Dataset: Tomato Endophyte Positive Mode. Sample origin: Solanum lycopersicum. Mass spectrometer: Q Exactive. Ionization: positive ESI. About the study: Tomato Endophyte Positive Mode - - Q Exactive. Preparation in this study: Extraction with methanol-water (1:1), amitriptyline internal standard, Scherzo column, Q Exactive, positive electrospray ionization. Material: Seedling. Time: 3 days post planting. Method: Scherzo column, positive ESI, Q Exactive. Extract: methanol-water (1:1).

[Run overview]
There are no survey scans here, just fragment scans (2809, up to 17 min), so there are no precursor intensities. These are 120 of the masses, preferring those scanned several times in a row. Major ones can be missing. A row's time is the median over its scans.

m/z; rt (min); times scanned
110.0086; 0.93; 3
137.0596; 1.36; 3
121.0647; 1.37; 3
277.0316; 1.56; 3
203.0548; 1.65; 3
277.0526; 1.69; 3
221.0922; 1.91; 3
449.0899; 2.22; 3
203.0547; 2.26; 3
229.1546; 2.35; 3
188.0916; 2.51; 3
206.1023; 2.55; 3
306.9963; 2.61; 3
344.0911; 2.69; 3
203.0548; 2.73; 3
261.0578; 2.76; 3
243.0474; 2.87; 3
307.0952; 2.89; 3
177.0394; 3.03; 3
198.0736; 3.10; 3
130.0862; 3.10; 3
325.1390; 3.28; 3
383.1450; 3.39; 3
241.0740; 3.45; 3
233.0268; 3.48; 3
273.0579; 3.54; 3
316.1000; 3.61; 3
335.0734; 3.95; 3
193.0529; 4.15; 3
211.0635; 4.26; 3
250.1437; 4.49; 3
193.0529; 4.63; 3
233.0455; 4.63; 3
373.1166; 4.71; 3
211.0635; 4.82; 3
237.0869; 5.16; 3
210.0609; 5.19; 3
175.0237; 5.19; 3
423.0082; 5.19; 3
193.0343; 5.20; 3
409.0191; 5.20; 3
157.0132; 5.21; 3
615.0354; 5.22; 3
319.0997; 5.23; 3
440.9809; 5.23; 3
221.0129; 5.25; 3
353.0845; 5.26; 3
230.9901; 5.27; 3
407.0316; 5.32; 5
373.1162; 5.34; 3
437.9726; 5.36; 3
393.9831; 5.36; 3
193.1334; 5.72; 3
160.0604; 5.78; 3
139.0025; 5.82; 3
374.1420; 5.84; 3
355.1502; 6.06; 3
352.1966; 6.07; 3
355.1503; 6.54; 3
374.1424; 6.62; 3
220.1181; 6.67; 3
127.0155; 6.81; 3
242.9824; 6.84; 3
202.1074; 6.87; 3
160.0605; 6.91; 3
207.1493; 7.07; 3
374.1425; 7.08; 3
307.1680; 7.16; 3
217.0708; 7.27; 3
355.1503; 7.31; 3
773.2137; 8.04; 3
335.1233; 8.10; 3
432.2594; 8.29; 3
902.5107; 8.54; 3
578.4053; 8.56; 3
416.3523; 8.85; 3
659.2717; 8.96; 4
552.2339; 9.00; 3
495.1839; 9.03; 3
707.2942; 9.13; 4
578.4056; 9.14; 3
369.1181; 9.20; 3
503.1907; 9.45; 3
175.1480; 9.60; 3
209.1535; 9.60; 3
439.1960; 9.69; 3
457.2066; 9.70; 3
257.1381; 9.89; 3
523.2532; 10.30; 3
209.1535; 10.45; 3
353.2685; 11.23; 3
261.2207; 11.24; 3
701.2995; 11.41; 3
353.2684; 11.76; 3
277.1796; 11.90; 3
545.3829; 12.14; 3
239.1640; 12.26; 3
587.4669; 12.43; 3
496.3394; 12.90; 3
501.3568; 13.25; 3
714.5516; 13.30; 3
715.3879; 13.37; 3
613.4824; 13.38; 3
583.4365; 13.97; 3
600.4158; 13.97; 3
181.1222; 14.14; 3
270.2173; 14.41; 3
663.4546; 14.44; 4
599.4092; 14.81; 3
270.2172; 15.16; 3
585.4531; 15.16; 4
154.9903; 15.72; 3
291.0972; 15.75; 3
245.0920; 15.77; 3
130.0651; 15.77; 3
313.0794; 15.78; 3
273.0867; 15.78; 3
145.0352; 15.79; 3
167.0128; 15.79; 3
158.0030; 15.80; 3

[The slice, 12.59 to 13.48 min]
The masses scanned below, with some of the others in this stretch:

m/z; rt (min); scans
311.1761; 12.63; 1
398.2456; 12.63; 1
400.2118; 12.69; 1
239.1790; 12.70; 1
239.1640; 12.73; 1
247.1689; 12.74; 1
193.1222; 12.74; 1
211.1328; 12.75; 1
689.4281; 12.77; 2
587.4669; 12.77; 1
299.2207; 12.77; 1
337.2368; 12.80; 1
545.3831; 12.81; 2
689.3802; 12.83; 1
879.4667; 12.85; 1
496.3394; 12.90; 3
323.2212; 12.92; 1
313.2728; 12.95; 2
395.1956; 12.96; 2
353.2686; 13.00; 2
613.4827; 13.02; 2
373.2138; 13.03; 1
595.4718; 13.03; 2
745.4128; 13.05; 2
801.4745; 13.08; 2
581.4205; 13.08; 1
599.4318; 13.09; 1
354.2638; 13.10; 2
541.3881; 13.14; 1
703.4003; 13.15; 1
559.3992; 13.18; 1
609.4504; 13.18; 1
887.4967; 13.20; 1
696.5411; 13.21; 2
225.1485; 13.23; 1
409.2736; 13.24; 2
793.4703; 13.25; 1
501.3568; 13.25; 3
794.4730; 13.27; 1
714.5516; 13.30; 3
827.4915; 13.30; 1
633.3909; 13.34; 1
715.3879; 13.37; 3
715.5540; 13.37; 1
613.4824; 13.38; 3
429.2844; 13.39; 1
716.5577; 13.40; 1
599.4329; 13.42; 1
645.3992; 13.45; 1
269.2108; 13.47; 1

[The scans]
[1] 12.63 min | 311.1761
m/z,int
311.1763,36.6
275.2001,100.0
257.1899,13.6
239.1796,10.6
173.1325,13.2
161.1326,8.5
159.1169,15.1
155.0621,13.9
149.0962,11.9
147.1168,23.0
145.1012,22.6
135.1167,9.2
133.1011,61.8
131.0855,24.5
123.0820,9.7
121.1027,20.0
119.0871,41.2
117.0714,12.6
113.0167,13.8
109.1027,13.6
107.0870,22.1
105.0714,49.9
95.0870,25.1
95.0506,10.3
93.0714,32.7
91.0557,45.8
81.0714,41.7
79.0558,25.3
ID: Precursor loses HCl to 275.2001. Fragments with one fitting formula: 159.1169 C12H15+, 147.1168 C11H15+, 145.1012 C11H13+, 133.1011 C10H13+, 131.0855 C10H11+. No formula scored well. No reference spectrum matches.

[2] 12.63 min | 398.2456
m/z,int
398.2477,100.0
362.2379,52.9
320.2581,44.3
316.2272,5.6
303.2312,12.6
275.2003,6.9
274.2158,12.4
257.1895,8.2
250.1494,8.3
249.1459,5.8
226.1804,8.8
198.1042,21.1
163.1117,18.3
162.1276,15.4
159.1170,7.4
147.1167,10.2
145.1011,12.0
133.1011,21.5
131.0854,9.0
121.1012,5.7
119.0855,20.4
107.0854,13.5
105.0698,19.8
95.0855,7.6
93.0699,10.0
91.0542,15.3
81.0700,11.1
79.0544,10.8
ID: Fragments with one fitting formula: 163.1117 C11H15O+, 162.1276 C11H16N+, 133.1011 C10H13+, 119.0855 C9H11+, 105.0698 C8H9+. No formula scored well. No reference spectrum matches.

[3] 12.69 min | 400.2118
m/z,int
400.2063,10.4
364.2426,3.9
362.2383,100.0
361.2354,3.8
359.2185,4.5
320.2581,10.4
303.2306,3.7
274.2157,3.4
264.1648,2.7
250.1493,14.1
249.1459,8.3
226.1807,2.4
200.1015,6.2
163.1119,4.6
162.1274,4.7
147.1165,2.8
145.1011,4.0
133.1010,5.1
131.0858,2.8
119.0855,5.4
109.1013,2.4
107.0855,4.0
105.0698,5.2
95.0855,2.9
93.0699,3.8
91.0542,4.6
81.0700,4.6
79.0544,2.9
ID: Fragments with one fitting formula: 133.1010 C10H13+, 119.0855 C9H11+, 105.0698 C8H9+. No formula scored well. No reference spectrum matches.

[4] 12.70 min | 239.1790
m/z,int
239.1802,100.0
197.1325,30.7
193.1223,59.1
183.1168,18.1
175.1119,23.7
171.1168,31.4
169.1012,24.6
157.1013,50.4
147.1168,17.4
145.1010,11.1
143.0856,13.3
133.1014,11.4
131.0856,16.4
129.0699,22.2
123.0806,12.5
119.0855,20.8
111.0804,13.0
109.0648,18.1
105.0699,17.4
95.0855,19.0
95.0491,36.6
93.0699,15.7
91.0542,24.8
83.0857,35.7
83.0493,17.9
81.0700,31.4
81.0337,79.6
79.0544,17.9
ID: Precursor loses C3H6 to 197.1325, C4H8 to 183.1168, C5H8 to 171.1168. Composition C18H23+; not identified further. This scan alone may not settle the call.

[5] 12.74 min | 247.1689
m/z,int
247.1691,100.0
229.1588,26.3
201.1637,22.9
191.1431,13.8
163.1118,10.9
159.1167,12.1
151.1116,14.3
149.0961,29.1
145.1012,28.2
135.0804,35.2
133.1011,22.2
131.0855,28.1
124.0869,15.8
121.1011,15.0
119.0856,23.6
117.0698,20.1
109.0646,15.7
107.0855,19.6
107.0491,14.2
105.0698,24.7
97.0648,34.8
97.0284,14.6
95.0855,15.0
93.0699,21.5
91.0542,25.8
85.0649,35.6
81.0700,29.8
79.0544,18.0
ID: Assigned ions: 149.0961 C10H13O+, 145.1012 C11H13+, 135.0804 C9H11O+, 97.0648 C6H9O+, 85.0649 C5H9O+, 81.0700 C6H9+. Composition C16H23O2+; not identified further.

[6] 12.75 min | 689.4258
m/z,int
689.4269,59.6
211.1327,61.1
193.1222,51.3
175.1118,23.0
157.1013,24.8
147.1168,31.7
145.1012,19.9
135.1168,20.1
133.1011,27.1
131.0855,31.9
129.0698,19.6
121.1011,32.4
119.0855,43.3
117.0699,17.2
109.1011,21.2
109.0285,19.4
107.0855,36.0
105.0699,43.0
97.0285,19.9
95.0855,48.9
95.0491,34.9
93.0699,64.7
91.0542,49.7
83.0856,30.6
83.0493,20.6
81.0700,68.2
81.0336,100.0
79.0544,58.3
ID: Best ion formula, uncertain: C39H61O10+. Another ion of the same compound would help confirm this.

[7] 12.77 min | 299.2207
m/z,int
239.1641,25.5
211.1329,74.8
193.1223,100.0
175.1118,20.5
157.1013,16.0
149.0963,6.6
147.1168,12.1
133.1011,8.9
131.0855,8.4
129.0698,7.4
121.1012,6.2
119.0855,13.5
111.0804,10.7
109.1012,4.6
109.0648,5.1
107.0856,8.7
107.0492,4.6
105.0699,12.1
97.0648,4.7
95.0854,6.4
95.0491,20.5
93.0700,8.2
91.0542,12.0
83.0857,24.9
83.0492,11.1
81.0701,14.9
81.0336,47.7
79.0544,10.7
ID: Best ion formula, uncertain: C17H31O4+. Another ion of the same compound would help confirm this.

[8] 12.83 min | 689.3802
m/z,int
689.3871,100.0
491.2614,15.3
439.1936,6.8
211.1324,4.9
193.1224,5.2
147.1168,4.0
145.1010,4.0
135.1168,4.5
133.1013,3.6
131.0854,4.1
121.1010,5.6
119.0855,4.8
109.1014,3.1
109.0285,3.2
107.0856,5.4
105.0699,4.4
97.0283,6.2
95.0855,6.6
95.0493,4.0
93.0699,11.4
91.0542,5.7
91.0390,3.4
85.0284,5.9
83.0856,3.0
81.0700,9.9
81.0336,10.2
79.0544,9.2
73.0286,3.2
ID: Fragments with one fitting formula: 95.0855 C7H11+, 93.0699 C7H9+, 81.0700 C6H9+, 81.0336 C5H5O+, 79.0544 C6H7+. No formula scored well. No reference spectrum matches.

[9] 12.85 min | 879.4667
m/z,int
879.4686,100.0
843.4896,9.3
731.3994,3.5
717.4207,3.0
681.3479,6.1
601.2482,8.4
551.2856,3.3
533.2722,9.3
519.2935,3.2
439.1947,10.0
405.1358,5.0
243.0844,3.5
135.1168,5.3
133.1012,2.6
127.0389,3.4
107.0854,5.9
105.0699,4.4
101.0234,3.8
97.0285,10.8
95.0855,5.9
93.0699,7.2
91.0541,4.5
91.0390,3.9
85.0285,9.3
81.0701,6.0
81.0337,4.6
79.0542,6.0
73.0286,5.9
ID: Precursor loses HCl to 843.4896. Fragments with one fitting formula: 97.0285 C5H5O2+, 93.0699 C7H9+, 85.0285 C4H5O2+, 81.0701 C6H9+, 79.0542 C6H7+. No formula scored well. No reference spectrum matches.

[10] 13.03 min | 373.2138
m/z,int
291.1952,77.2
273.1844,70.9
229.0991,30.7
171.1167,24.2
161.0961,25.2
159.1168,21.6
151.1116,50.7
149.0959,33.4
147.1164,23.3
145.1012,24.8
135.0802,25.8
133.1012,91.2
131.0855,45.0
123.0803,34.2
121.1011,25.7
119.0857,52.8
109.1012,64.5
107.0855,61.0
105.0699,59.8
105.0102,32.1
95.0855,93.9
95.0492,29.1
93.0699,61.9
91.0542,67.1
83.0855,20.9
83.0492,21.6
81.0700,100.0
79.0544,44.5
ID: Assigned ions: 95.0855 C7H11+, 81.0700 C6H9+. Best ion formula, uncertain: C21H34KO3+.

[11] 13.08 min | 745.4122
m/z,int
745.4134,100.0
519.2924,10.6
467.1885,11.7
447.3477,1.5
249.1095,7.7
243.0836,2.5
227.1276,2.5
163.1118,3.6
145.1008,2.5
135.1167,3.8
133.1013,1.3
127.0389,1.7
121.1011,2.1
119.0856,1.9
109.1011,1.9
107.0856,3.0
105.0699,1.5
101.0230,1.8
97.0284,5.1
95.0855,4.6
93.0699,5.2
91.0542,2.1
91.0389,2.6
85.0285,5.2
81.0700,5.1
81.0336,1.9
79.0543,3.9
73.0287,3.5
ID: Peaks explained: 519.2924 C27H44NaO8+, 467.1885 C21H32NaO10+. Likely formula C39H62O12 ([M+Na]+, ion C39H62NaO12+).

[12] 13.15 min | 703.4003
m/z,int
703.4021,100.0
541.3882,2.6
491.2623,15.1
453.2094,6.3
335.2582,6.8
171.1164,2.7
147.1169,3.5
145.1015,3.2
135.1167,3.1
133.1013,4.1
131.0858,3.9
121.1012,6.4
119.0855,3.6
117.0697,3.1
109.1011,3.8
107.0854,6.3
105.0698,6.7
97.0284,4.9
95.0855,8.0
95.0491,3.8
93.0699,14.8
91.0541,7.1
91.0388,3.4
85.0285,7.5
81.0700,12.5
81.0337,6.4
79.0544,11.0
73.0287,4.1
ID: Best ion formula, uncertain: C37H60NaO11+. This scan alone may not settle the call.

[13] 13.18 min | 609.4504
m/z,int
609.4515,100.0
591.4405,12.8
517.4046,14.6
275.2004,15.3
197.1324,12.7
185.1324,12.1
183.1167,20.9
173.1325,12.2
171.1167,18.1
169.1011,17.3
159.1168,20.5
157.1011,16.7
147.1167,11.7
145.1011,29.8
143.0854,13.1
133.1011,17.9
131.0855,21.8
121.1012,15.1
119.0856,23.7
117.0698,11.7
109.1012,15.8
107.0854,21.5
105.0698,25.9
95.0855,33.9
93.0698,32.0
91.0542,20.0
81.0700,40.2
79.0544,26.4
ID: Precursor loses H2O to 591.4405. Fragments: 95.0855 C7H11+, 81.0700 C6H9+. Best ion formula, uncertain: C39H61O5+.

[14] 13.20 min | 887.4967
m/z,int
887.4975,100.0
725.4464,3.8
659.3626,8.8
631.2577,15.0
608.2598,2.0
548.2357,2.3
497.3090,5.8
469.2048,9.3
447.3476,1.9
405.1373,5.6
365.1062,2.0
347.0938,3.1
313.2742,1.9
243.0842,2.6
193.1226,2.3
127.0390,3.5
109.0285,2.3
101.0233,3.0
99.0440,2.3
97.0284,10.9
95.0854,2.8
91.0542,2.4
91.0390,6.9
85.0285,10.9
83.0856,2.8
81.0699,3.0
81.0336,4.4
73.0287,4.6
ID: Precursor loses C6H10O5 to 725.4464. Likely formula C43H76O17 ([M+Na]+, ion C43H76NaO17+).

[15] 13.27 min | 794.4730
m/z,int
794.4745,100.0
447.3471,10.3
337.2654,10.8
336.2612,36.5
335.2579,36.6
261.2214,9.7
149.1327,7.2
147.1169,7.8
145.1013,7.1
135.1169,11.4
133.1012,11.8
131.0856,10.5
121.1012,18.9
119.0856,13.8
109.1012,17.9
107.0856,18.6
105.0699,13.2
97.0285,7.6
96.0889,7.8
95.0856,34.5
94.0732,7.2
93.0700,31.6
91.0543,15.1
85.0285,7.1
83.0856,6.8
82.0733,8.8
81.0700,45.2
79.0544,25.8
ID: Fragments with one fitting formula: 121.1012 C9H13+, 95.0856 C7H11+, 93.0700 C7H9+, 81.0700 C6H9+, 79.0544 C6H7+. No formula scored well. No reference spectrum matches.

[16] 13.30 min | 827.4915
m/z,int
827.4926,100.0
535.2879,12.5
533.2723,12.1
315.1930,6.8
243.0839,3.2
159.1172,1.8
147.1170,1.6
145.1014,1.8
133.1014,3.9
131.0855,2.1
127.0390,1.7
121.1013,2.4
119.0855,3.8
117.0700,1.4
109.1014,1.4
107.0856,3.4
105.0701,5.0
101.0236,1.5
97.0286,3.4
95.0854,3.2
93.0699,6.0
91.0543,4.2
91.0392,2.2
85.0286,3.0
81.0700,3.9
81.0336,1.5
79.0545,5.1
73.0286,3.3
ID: Fragments with one fitting formula: 133.1014 C10H13+, 105.0701 C8H9+, 93.0699 C7H9+, 91.0543 C7H7+, 79.0545 C6H7+. Possible markers: 91.0543 (benzyl or tropylium). No formula scored well. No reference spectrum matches.

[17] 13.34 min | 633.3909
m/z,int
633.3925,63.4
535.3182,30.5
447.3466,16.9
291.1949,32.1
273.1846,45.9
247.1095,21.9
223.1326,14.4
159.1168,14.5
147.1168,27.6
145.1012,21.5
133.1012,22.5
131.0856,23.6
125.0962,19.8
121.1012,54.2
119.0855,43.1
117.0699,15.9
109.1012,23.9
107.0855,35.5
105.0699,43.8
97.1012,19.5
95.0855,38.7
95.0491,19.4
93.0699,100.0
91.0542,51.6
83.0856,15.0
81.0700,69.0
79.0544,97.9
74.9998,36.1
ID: Candidate ion formulas, none certain: C36H58O7P+ 0.55. The first would be C36H57O7P as [M+H]+. Assuming C36H58O7P+: fragments: 273.1846 C18H25O2+, 121.1012 C9H13+, 93.0699 C7H9+, 91.0542 C7H7+, 81.0700 C6H9+, 79.0544 C6H7+. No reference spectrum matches.

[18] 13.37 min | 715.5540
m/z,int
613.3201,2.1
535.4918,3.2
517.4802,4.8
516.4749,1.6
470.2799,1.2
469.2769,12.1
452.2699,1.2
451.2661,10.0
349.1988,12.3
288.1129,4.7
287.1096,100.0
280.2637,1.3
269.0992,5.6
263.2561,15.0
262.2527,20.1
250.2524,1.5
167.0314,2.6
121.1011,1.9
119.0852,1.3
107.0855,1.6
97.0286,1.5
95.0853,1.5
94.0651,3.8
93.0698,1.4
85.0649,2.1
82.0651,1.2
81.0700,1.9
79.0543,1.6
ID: Composition C40H76NO9+; not identified further. The selected precursor is its M+1 isotope peak.

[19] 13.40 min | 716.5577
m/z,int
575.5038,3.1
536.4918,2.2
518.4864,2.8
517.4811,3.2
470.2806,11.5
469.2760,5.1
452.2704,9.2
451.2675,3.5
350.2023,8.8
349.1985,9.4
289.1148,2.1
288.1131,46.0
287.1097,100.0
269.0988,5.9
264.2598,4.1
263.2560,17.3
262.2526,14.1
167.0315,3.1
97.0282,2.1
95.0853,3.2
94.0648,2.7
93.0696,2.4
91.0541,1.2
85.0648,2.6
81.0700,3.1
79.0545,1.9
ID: Composition C40H76NO9+; not identified further. The selected precursor is its M+2 isotope peak.

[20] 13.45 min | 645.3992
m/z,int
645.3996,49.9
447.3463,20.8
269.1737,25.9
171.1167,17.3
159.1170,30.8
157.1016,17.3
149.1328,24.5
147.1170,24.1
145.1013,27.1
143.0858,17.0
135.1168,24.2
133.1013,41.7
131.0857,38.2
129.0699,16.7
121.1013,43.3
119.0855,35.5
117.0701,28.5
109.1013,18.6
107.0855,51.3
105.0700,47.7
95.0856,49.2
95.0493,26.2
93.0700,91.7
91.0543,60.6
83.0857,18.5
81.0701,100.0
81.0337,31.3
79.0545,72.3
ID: Best ion formula, uncertain: C37H57O9+. Another ion of the same compound would help confirm this.

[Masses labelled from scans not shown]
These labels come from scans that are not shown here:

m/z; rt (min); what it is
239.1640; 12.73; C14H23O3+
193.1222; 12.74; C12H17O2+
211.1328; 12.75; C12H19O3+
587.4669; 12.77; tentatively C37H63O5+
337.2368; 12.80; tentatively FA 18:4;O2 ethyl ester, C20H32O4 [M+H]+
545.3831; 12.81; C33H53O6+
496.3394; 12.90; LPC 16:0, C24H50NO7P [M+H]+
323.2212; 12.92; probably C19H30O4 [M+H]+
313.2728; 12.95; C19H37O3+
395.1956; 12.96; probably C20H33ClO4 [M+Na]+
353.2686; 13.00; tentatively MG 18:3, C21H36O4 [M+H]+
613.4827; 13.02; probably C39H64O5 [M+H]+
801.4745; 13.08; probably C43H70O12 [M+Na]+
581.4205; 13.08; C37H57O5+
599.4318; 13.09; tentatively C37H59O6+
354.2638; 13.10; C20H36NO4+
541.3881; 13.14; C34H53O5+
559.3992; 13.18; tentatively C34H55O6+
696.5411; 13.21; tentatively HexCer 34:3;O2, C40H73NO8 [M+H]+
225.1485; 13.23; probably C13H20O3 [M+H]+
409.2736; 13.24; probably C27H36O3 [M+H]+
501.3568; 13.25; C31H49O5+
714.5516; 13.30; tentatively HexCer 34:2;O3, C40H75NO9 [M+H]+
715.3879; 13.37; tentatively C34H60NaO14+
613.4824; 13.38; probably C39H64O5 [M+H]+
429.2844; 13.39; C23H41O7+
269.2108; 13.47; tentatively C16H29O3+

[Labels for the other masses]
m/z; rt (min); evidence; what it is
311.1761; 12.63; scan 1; unassigned
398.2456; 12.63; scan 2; unassigned
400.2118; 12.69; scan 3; unassigned
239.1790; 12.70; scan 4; probably C18H23+
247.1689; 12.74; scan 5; C16H23O2+
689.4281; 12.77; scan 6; tentatively C39H61O10+
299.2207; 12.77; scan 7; tentatively C17H31O4+
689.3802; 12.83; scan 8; unassigned
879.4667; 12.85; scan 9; unassigned
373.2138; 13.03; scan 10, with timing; tentatively C21H34KO3+, though it may just be [M+H]+ of the molecule that gives 395.1956 (C20H33ClO4)
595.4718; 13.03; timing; probably [M+H-H2O]+ of the molecule that gives 613.4827 (C39H64O5)
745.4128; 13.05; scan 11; probably C39H62O12 [M+Na]+
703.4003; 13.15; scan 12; tentatively C37H60NaO11+
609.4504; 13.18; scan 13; tentatively C39H61O5+
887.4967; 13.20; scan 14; probably C43H76O17 [M+Na]+
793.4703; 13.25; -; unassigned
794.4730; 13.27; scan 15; unassigned
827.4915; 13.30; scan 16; unassigned
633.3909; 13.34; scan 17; unassigned
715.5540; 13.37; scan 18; perhaps an isotope peak of C40H76NO9+
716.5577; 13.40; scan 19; perhaps an isotope peak of C40H76NO9+
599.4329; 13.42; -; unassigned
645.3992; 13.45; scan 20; tentatively C37H57O9+

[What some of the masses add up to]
- At 13.02 min, 2 masses probably come from one molecule, C39H64O5: 613.4827 [M+H]+ and 595.4718 [M+H-H2O]+.